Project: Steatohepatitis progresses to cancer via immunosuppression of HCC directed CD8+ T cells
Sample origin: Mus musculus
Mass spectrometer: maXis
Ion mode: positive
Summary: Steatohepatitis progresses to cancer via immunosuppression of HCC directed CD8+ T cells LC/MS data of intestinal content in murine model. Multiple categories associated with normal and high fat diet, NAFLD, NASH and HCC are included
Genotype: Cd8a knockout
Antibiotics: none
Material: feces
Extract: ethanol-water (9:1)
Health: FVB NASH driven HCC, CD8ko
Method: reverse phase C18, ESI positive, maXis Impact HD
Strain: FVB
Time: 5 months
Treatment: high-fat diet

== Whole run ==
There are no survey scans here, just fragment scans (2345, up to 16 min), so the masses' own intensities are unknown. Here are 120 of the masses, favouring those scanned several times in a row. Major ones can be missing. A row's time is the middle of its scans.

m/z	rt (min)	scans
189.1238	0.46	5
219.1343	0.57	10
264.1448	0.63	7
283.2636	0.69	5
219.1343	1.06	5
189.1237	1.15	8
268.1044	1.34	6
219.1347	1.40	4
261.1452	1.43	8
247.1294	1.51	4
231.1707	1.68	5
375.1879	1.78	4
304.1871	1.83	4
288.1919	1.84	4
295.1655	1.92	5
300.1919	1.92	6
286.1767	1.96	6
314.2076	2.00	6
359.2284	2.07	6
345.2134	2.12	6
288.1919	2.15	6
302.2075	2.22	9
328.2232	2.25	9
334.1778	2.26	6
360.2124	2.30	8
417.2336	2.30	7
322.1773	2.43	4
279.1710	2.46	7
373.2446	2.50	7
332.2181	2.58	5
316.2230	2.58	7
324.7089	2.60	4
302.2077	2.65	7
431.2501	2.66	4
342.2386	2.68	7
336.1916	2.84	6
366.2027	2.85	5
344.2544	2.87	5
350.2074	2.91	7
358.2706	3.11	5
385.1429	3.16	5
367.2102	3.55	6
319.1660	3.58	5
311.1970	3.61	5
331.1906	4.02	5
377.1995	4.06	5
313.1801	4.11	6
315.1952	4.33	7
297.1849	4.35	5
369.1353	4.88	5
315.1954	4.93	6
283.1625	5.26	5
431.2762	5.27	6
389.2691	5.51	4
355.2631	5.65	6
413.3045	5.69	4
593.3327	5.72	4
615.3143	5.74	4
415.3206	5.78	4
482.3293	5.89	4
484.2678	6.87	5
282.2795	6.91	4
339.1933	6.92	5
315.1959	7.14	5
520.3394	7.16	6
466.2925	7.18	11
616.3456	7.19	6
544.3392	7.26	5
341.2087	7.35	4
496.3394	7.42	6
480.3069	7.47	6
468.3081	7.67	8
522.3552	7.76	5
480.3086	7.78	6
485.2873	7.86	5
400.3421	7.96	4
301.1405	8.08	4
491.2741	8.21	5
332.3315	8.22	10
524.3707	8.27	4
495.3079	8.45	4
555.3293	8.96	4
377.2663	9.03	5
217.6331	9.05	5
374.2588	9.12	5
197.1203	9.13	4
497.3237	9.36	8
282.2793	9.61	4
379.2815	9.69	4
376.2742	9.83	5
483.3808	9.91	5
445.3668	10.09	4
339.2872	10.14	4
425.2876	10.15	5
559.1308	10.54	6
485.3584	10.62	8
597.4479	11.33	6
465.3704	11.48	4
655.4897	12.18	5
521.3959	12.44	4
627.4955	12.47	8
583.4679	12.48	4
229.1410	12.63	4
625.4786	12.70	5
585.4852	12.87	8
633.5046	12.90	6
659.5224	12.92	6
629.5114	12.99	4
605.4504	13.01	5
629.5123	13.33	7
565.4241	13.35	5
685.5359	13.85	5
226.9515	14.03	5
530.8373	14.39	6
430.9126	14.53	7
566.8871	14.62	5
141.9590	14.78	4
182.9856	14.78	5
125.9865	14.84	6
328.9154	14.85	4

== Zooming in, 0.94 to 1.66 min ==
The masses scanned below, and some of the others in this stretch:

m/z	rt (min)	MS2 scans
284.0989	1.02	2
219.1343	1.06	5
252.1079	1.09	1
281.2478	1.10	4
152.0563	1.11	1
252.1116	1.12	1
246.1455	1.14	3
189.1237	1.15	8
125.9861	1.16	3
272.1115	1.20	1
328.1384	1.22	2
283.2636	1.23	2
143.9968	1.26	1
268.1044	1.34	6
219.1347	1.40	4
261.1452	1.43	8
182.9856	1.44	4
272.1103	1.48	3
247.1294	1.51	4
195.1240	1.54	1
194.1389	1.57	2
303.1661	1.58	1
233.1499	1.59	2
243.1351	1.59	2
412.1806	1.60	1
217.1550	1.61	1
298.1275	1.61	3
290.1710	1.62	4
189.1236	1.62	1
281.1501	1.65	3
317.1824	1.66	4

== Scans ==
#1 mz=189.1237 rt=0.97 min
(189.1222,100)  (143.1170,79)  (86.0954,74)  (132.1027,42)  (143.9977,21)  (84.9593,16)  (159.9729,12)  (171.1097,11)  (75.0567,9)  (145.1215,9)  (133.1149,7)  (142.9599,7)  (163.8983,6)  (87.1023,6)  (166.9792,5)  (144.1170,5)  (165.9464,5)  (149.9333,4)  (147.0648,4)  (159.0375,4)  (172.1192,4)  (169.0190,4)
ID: C8H17N2O3+; most likely C8H16N2O3 as [M+H]+. No structure assigned. Class: Carboxylic acids and derivatives. A better scan would help confirm this.
Ranked candidates for C8H16N2O3 [M+H]+:
  0.23 Gly-Leu, CC(C)CC(NC(=O)CN)C(=O)O
  0.20 Gly-Ile, CCC(C)C(NC(=O)CN)C(=O)O
  0.04 3-methyl-2-(methylcarbamoylamino)pentanoic acid, CCC(C)C(NC(=O)NC)C(=O)O
  0.53 other
Peak assignments:
  189.1222 = precursor
  143.1170 = C7H15N2O+
  132.1027 = C6H14NO2+
  86.0954 = C5H12N+
  75.0567 = C2H7N2O+

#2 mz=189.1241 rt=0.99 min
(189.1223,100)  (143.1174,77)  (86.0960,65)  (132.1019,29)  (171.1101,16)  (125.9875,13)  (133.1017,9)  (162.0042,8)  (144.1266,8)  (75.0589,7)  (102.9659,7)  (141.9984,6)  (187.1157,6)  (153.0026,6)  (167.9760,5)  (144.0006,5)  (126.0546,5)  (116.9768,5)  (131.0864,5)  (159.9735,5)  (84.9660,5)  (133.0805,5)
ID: C8H17N2O3+; most likely C8H16N2O3 as [M+H]+. No structure assigned. Class: Carboxylic acids and derivatives. A better scan would help confirm this.
Ranked candidates for C8H16N2O3 [M+H]+:
  0.15 Gly-Ile, CCC(C)C(NC(=O)CN)C(=O)O
  0.85 other
Peak assignments:
  189.1223 = precursor
  143.1174 = C7H15N2O+
  132.1019 = C6H14NO2+
  126.0546 = C6H8NO2+
  86.0960 = C5H12N+

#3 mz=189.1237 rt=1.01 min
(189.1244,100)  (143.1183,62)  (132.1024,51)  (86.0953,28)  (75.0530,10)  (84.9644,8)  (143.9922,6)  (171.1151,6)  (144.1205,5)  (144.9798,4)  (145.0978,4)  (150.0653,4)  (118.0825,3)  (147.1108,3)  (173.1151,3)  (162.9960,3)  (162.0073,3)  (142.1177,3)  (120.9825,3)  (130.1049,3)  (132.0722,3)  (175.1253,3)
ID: [M+H]+ of C8H16N2O3; probably Gly-Leu, CC(C)CC(NC(=O)CN)C(=O)O or a near isomer. Class: Carboxylic acids and derivatives. A better scan would help confirm this.
Peak assignments:
  189.1244 = precursor
  145.0978 = C6H13N2O2+
  143.1183 = C7H15N2O+
  132.1024 = C6H14NO2+
  86.0953 = C5H12N+

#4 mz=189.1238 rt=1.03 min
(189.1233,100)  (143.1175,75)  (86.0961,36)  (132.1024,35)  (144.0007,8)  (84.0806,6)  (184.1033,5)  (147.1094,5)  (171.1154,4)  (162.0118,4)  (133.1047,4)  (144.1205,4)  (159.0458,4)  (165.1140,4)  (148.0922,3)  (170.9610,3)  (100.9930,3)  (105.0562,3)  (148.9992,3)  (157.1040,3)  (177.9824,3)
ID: C8H17N2O3+; most likely C8H16N2O3 as [M+H]+. No structure assigned. Class: Carboxylic acids and derivatives. A better scan would help confirm this.
Ranked candidates for C8H16N2O3 [M+H]+:
  0.15 Gly-Ile, CCC(C)C(NC(=O)CN)C(=O)O
  0.85 other
Peak assignments:
  189.1233 = precursor
  143.1175 = C7H15N2O+
  132.1024 = C6H14NO2+
  105.0562 = C4H9O3+
  86.0961 = C5H12N+
  84.0806 = C5H10N+

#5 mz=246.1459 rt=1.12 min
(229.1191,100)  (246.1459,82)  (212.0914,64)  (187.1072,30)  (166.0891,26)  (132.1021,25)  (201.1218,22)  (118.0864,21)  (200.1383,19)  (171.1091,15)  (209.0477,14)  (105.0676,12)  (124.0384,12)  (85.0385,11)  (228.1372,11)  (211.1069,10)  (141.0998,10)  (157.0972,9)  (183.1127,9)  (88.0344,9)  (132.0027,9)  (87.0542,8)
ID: [M+H]+ of C10H19N3O4; probably Asparaginyl-Isoleucine, CCC(C)C(NC(=O)C(N)CC(N)=O)C(=O)O or a near isomer. Class: Carboxylic acids and derivatives.
Ranked candidates for C10H19N3O4 [M+H]+:
  0.43 Asparaginyl-Isoleucine, CCC(C)C(NC(=O)C(N)CC(N)=O)C(=O)O
  0.03 CC(C)(C)C(NC(=O)C(N)CC(N)=O)C(=O)O
  0.54 other
Peak assignments:
  246.1459 = precursor
  229.1191 = C10H17N2O4+
  211.1069 = C10H15N2O3+
  200.1383 = C9H18N3O2+
  187.1072 = C8H15N2O3+
  183.1127 = C9H15N2O2+
  157.0972 = C7H13N2O2+
  132.1021 = C6H14NO2+
  124.0384 = C6H6NO2+
  118.0864 = C5H12NO2+
  87.0542 = C3H7N2O+
  85.0385 = C3H5N2O+

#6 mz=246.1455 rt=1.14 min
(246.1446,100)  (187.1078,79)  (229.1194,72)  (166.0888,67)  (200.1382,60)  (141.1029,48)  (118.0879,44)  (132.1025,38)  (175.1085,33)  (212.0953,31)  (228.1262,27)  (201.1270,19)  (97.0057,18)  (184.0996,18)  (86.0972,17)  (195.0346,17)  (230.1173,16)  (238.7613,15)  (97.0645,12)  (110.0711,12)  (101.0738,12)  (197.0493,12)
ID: Tentatively Asparaginyl-Isoleucine, CCC(C)C(NC(=O)C(N)CC(N)=O)C(=O)O or a related isomer (C10H19N3O4, [M+H]+).
Peak assignments:
  246.1446 = precursor
  229.1194 = C10H17N2O4+
  200.1382 = C9H18N3O2+
  187.1078 = C8H15N2O3+
  175.1085 = C7H15N2O3+
  141.1029 = C7H13N2O+
  132.1025 = C6H14NO2+
  110.0711 = C5H8N3+
  97.0645 = C6H9O+
  86.0972 = C5H12N+

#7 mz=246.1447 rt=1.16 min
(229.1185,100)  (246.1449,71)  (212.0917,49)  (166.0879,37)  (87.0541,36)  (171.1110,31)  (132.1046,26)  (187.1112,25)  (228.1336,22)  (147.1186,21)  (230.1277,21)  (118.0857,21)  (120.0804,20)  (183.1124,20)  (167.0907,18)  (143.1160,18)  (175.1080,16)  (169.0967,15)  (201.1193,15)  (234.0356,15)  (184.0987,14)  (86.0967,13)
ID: [M+H]+ of C10H19N3O4. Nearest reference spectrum Asparaginyl-Isoleucine, CCC(C)C(NC(=O)C(N)CC(N)=O)C(=O)O; the fit is partial, so an isomer is as likely. Compound class: Organic acids and derivatives > Carboxylic acids and derivatives.
Peak assignments:
  246.1449 = precursor
  229.1185 = C10H17N2O4+
  228.1336 = C10H18N3O3+
  183.1124 = C9H15N2O2+
  169.0967 = C8H13N2O2+
  166.0879 = C9H12NO2+
  118.0857 = C5H12NO2+
  87.0541 = C3H7N2O+
  86.0967 = C5H12N+

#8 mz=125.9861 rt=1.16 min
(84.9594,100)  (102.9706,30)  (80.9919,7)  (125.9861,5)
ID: Probably not a sample metabolite as such: calcium adduct ion, CaC3H4NO2+.

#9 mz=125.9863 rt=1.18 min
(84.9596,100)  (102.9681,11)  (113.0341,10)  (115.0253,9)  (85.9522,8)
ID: Best ion formula, uncertain: C3H6Cl2N+. A better scan would help confirm this.
Peak assignments:
  84.9596 = CH3Cl2+

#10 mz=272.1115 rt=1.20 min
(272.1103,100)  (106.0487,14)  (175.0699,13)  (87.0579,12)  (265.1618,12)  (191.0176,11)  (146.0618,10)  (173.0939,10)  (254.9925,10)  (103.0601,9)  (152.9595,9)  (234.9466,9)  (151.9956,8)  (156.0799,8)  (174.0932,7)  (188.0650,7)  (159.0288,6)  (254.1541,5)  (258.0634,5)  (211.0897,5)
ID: Best ion formula, uncertain: C10H19NNaO6+. This ion alone may not settle the call.

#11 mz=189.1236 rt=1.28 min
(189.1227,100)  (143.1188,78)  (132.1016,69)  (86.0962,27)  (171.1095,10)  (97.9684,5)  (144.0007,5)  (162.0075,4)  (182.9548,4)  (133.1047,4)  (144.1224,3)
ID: Putatively Gly-Leu (C8H16N2O3, [M+H]+): CC(C)CC(NC(=O)CN)C(=O)O Stereochemistry is not determined.
Peak assignments:
  189.1227 = precursor
  143.1188 = C7H15N2O+
  132.1016 = C6H14NO2+
  86.0962 = C5H12N+

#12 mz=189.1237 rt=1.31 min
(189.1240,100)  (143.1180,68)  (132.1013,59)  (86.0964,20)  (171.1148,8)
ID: C8H17N2O3+; most likely C8H16N2O3 as [M+H]+. No structure assigned. Class: Carboxylic acids and derivatives.
Ranked candidates for C8H16N2O3 [M+H]+:
  0.15 Gly-Ile, CCC(C)C(NC(=O)CN)C(=O)O
  0.12 Gly-Leu, CC(C)CC(NC(=O)CN)C(=O)O
  0.73 other
Peak assignments:
  189.1240 = precursor
  143.1180 = C7H15N2O+
  132.1013 = C6H14NO2+
  86.0964 = C5H12N+

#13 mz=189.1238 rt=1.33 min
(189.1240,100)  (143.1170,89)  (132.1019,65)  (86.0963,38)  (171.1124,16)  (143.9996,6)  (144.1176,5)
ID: C8H17N2O3+; most likely C8H16N2O3 as [M+H]+. No structure assigned. Class: Carboxylic acids and derivatives.
Ranked candidates for C8H16N2O3 [M+H]+:
  0.17 Gly-Ile, CCC(C)C(NC(=O)CN)C(=O)O
  0.83 other
Peak assignments:
  189.1240 = precursor
  171.1124 = C8H15N2O2+
  143.1170 = C7H15N2O+
  132.1019 = C6H14NO2+
  86.0963 = C5H12N+

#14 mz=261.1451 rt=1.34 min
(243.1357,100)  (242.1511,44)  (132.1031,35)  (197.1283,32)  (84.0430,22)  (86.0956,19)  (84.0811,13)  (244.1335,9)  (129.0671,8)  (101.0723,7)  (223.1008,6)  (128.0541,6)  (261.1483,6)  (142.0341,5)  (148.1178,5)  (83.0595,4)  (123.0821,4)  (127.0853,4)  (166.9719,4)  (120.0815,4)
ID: C11H21N2O5+; most likely C11H20N2O5 as [M+H]+. No structure assigned. Class: Carboxylic acids and derivatives.
Ranked candidates for C11H20N2O5 [M+H]+:
  0.17 Glu-Leu, CC(C)CC(NC(=O)C(N)CCC(=O)O)C(=O)O
  0.14 glutamylisoleucine, CCC(C)C(NC(=O)C(N)CCC(=O)O)C(=O)O
  0.05 gamma-Glutamylleucine, CC(C)CC(NC(=O)CCC(N)C(=O)O)C(=O)O
  0.64 other
Peak assignments:
  243.1357 = C11H19N2O4+
  197.1283 = C10H17N2O2+
  132.1031 = C6H14NO2+
  129.0671 = C5H9N2O2+
  120.0815 = C8H10N+
  101.0723 = C4H9N2O+
  86.0956 = C5H12N+
  84.0811 = C5H10N+
  83.0595 = C4H7N2+

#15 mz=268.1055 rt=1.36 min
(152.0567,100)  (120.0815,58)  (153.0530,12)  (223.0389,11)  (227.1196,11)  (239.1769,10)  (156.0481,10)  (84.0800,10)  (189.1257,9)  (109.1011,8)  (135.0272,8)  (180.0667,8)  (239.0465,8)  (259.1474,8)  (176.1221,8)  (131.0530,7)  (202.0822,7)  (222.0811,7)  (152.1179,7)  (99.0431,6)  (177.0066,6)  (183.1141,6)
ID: The ion is C10H14N5O4+. Class: Purine nucleosides.
Ranked candidates for C10H13N5O4 [M+H]+:
  0.07 2'-Deoxyguanosine, N=c1nc(O)c2ncn(C3CC(O)C(CO)O3)c2[nH]1
  0.04 Nc1nc(=O)c2ncn(C3OC(CO)CC3O)c2[nH]1
  0.89 other
Peak assignments:
  202.0822 = C7H12N3O4+
  152.1179 = C8H14N3+
  152.0567 = C5H6N5O+
  120.0815 = C8H10N+
  84.0800 = C5H10N+

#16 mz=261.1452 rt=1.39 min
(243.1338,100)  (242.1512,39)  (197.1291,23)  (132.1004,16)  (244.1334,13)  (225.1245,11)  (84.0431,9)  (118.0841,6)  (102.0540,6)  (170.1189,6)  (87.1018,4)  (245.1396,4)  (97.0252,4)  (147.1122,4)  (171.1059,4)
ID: C11H21N2O5+; most likely C11H20N2O5 as [M+H]+. No structure assigned. Class: Carboxylic acids and derivatives.
Ranked candidates for C11H20N2O5 [M+H]+:
  0.17 Glu-Leu, CC(C)CC(NC(=O)C(N)CCC(=O)O)C(=O)O
  0.14 glutamylisoleucine, CCC(C)C(NC(=O)C(N)CCC(=O)O)C(=O)O
  0.05 gamma-Glutamylleucine, CC(C)CC(NC(=O)CCC(N)C(=O)O)C(=O)O
  0.64 other
Peak assignments:
  243.1338 = C11H19N2O4+
  225.1245 = C11H17N2O3+
  197.1291 = C10H17N2O2+
  170.1189 = C9H16NO2+
  147.1122 = C6H15N2O2+
  102.0540 = C4H8NO2+

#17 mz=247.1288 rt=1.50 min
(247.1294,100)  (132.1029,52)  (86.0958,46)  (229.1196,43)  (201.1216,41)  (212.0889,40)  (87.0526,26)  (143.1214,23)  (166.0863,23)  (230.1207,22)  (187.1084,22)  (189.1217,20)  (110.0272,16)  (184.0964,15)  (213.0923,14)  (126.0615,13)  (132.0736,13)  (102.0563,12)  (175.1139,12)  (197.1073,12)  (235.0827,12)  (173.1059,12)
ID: C10H19N2O5+; most likely C10H18N2O5 as [M+H]+. No structure assigned.

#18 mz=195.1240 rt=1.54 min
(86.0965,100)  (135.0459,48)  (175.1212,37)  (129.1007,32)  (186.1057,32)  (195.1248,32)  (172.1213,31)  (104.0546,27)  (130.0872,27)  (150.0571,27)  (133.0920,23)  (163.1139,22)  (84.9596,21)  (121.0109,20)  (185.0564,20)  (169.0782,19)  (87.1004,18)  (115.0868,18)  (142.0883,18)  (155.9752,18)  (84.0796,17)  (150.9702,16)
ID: By mass alone: 115.0868 C5H11N2O+, 86.0965 C5H12N+, 84.0796 C5H10N+. Often a marker: 86.0965 (leucine or isoleucine immonium), 84.0796 (lysine or pipecolate immonium); isomers are possible. Formula: undetermined. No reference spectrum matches.

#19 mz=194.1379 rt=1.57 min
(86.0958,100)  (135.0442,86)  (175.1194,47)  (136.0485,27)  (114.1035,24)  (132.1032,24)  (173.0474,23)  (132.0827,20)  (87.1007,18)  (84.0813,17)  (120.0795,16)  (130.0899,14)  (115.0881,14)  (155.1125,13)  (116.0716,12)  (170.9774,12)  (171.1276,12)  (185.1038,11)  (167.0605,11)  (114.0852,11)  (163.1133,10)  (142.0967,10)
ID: By mass alone: 86.0958 C5H12N+. Often a marker: 86.0958 (leucine or isoleucine immonium); isomers are possible. Formula: undetermined. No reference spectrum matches.

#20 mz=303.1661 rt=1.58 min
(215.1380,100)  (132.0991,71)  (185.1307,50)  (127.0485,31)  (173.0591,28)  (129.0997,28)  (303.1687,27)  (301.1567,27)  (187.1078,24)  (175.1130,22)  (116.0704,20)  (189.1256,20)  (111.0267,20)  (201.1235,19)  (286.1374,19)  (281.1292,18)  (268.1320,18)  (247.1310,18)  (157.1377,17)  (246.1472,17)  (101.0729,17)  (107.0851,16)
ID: By mass alone: 116.0704 C5H10NO2+. Formula: undetermined. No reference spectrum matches.

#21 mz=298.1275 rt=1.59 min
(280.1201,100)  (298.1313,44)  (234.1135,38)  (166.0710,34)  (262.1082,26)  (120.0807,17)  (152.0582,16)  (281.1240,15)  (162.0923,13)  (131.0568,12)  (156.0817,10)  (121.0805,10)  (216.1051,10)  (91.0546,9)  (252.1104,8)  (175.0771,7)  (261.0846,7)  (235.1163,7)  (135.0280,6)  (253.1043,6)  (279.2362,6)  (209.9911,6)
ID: Best ion formula, uncertain: C14H20NO6+.
Peak assignments:
  298.1313 = precursor
  280.1201 = C14H18NO5+
  262.1082 = C14H16NO4+
  234.1135 = C13H16NO3+
  175.0771 = C11H11O2+
  166.0710 = C5H12NO5+
  162.0923 = C10H12NO+
  156.0817 = C11H10N+
  135.0280 = C4H7O5+
  120.0807 = C8H10N+
  91.0546 = C7H7+

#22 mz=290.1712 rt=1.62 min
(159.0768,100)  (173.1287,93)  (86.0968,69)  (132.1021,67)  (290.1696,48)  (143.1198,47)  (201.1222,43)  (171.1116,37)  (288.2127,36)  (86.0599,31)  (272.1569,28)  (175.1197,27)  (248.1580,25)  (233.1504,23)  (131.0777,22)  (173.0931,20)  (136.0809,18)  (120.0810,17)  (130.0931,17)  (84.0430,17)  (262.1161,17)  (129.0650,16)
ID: C12H24N3O5+; most likely C12H23N3O5 as [M+H]+. No structure assigned.
Ranked candidates for C12H23N3O5 [M+H]+:
  0.16 Ser-Ala-Ile, CCC(C)C(NC(=O)C(C)NC(=O)C(N)CO)C(=O)O
  0.04 Ala-Ser-Ile, CCC(C)C(NC(=O)C(CO)NC(=O)C(C)N)C(=O)O
  0.03 Ser-Ala-Leu, CC(C)CC(NC(=O)C(C)NC(=O)C(N)CO)C(=O)O
  0.77 other
Peak assignments:
  290.1696 = precursor
  233.1504 = C10H21N2O4+
  201.1222 = C9H17N2O3+
  173.1287 = C8H17N2O2+
  173.0931 = C7H13N2O3+
  159.0768 = C6H11N2O3+
  132.1021 = C6H14NO2+
  129.0650 = C5H9N2O2+
  120.0810 = C8H10N+
  86.0968 = C5H12N+
  86.0599 = C4H8NO+

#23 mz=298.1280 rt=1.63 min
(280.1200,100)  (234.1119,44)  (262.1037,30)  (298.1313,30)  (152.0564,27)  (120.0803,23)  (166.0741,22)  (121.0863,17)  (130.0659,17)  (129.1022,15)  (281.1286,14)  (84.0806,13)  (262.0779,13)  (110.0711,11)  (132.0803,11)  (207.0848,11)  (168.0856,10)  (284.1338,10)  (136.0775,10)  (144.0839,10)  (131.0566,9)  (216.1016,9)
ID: Best ion formula, uncertain: C14H20NO6+.
Ranked candidates for C14H19NO6 [M+H]+:
  0.15 COc1ccc(C=NC2C(O)OC(CO)C(O)C2O)cc1
  0.85 other
Peak assignments:
  298.1313 = precursor
  280.1200 = C14H18NO5+
  234.1119 = C13H16NO3+
  216.1016 = C13H14NO2+
  168.0856 = C5H14NO5+
  152.0564 = C4H10NO5+
  132.0803 = C9H10N+
  130.0659 = C9H8N+
  121.0863 = C5H13O3+
  120.0803 = C8H10N+
  84.0806 = C5H10N+

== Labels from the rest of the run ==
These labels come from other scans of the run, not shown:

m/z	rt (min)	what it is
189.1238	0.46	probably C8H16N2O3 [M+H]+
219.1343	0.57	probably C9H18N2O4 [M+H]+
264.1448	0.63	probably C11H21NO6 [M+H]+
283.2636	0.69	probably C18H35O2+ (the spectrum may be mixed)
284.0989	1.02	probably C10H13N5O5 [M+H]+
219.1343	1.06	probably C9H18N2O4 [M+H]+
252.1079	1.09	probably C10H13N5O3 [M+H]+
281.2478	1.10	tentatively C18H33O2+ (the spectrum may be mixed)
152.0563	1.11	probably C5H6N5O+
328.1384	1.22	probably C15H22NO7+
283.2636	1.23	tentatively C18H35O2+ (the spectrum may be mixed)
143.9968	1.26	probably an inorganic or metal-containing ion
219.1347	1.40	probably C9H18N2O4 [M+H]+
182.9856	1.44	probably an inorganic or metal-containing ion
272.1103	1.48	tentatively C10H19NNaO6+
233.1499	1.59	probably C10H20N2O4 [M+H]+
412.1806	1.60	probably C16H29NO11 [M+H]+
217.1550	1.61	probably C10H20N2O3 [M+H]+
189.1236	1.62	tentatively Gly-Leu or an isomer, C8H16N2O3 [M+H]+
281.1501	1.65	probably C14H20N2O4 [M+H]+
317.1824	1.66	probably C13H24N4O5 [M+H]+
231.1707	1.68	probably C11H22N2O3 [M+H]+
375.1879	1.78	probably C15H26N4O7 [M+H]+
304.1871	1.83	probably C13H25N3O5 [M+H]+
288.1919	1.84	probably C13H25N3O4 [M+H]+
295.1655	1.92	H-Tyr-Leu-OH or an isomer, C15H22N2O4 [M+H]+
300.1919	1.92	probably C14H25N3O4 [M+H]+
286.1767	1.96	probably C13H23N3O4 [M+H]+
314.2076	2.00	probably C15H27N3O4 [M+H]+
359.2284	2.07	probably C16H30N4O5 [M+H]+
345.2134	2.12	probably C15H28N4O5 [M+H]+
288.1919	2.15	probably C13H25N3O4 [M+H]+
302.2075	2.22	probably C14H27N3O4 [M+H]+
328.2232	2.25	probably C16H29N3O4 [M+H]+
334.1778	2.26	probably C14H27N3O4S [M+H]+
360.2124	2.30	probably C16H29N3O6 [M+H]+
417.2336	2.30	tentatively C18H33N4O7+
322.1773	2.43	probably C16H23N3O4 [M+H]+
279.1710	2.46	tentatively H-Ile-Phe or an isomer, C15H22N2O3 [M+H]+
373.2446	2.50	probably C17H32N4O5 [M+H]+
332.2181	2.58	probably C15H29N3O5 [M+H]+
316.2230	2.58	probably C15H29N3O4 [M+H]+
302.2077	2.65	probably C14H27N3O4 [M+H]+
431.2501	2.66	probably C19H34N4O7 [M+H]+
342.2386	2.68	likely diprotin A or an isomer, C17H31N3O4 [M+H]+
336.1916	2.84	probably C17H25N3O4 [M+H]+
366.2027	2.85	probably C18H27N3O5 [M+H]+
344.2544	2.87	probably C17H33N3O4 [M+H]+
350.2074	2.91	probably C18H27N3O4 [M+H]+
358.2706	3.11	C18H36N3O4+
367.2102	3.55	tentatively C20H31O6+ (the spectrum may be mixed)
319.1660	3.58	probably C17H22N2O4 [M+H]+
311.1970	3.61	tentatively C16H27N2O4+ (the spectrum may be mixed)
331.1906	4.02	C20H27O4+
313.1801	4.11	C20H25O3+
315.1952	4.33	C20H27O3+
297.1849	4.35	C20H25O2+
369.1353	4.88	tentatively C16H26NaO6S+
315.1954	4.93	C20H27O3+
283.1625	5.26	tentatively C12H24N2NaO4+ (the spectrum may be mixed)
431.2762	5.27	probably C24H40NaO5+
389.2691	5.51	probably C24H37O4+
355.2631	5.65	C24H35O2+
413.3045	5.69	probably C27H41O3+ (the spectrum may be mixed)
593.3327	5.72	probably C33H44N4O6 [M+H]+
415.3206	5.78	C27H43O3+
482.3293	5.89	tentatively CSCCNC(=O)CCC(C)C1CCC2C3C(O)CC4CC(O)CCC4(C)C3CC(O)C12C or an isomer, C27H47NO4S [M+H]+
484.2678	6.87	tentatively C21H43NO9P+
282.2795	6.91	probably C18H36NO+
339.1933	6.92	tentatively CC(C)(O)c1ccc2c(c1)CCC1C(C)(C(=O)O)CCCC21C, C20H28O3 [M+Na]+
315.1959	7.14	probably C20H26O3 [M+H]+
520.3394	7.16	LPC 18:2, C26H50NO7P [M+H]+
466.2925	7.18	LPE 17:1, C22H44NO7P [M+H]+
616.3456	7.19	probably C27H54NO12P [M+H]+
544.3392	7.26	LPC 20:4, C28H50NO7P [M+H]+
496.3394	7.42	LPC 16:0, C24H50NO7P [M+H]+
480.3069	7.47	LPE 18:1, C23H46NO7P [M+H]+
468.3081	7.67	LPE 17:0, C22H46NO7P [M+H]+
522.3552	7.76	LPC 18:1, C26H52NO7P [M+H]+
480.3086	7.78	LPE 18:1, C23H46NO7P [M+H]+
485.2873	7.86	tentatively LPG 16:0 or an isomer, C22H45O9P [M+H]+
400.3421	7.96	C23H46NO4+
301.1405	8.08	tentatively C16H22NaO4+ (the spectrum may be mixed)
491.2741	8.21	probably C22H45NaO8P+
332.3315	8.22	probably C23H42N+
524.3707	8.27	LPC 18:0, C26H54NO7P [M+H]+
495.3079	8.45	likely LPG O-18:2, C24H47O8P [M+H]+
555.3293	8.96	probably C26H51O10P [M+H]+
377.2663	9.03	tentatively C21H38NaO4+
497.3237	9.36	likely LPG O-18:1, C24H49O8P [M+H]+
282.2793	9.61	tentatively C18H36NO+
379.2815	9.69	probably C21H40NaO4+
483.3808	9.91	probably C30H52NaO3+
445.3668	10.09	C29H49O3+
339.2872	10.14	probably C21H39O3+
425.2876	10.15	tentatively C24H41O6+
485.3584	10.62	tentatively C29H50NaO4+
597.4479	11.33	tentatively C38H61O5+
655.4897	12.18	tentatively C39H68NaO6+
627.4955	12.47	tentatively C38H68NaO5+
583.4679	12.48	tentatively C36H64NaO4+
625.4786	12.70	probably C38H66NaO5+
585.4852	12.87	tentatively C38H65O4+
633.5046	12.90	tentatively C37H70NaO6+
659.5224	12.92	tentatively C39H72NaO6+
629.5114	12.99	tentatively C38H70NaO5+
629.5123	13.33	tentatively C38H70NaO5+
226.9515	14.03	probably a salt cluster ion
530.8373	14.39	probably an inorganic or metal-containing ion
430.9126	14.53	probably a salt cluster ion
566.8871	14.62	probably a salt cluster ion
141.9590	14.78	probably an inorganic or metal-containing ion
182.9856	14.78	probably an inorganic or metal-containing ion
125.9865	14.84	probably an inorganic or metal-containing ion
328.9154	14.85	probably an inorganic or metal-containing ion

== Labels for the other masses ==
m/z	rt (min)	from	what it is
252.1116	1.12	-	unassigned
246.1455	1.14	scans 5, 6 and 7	likely Asparaginyl-Isoleucine or an isomer, C10H19N3O4 [M+H]+
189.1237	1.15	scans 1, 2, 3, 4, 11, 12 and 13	likely Gly-Leu or an isomer, C8H16N2O3 [M+H]+
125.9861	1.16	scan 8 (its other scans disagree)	probably a calcium adduct ion
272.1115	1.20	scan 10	tentatively C10H19NNaO6+
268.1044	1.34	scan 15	C10H14N5O4+
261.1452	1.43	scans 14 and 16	probably C11H20N2O5 [M+H]+
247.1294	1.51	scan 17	probably C10H18N2O5 [M+H]+
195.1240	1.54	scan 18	unassigned
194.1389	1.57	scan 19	unassigned
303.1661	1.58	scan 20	unassigned
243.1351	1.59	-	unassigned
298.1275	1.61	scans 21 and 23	tentatively C14H20NO6+
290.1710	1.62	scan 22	probably C12H23N3O5 [M+H]+
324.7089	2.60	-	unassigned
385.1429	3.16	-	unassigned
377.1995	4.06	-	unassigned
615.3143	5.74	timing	probably [M+Na]+ of the molecule that gives 593.3327 (C33H44N4O6)
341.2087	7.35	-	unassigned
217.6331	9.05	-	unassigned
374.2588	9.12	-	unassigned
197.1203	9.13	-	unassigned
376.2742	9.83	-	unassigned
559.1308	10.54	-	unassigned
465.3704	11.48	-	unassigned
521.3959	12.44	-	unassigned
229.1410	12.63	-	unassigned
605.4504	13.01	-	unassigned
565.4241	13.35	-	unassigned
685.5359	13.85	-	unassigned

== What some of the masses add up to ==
- At 5.72 min, 2 masses probably come from one molecule, C33H44N4O6: 593.3327 [M+H]+ and 615.3143 [M+Na]+.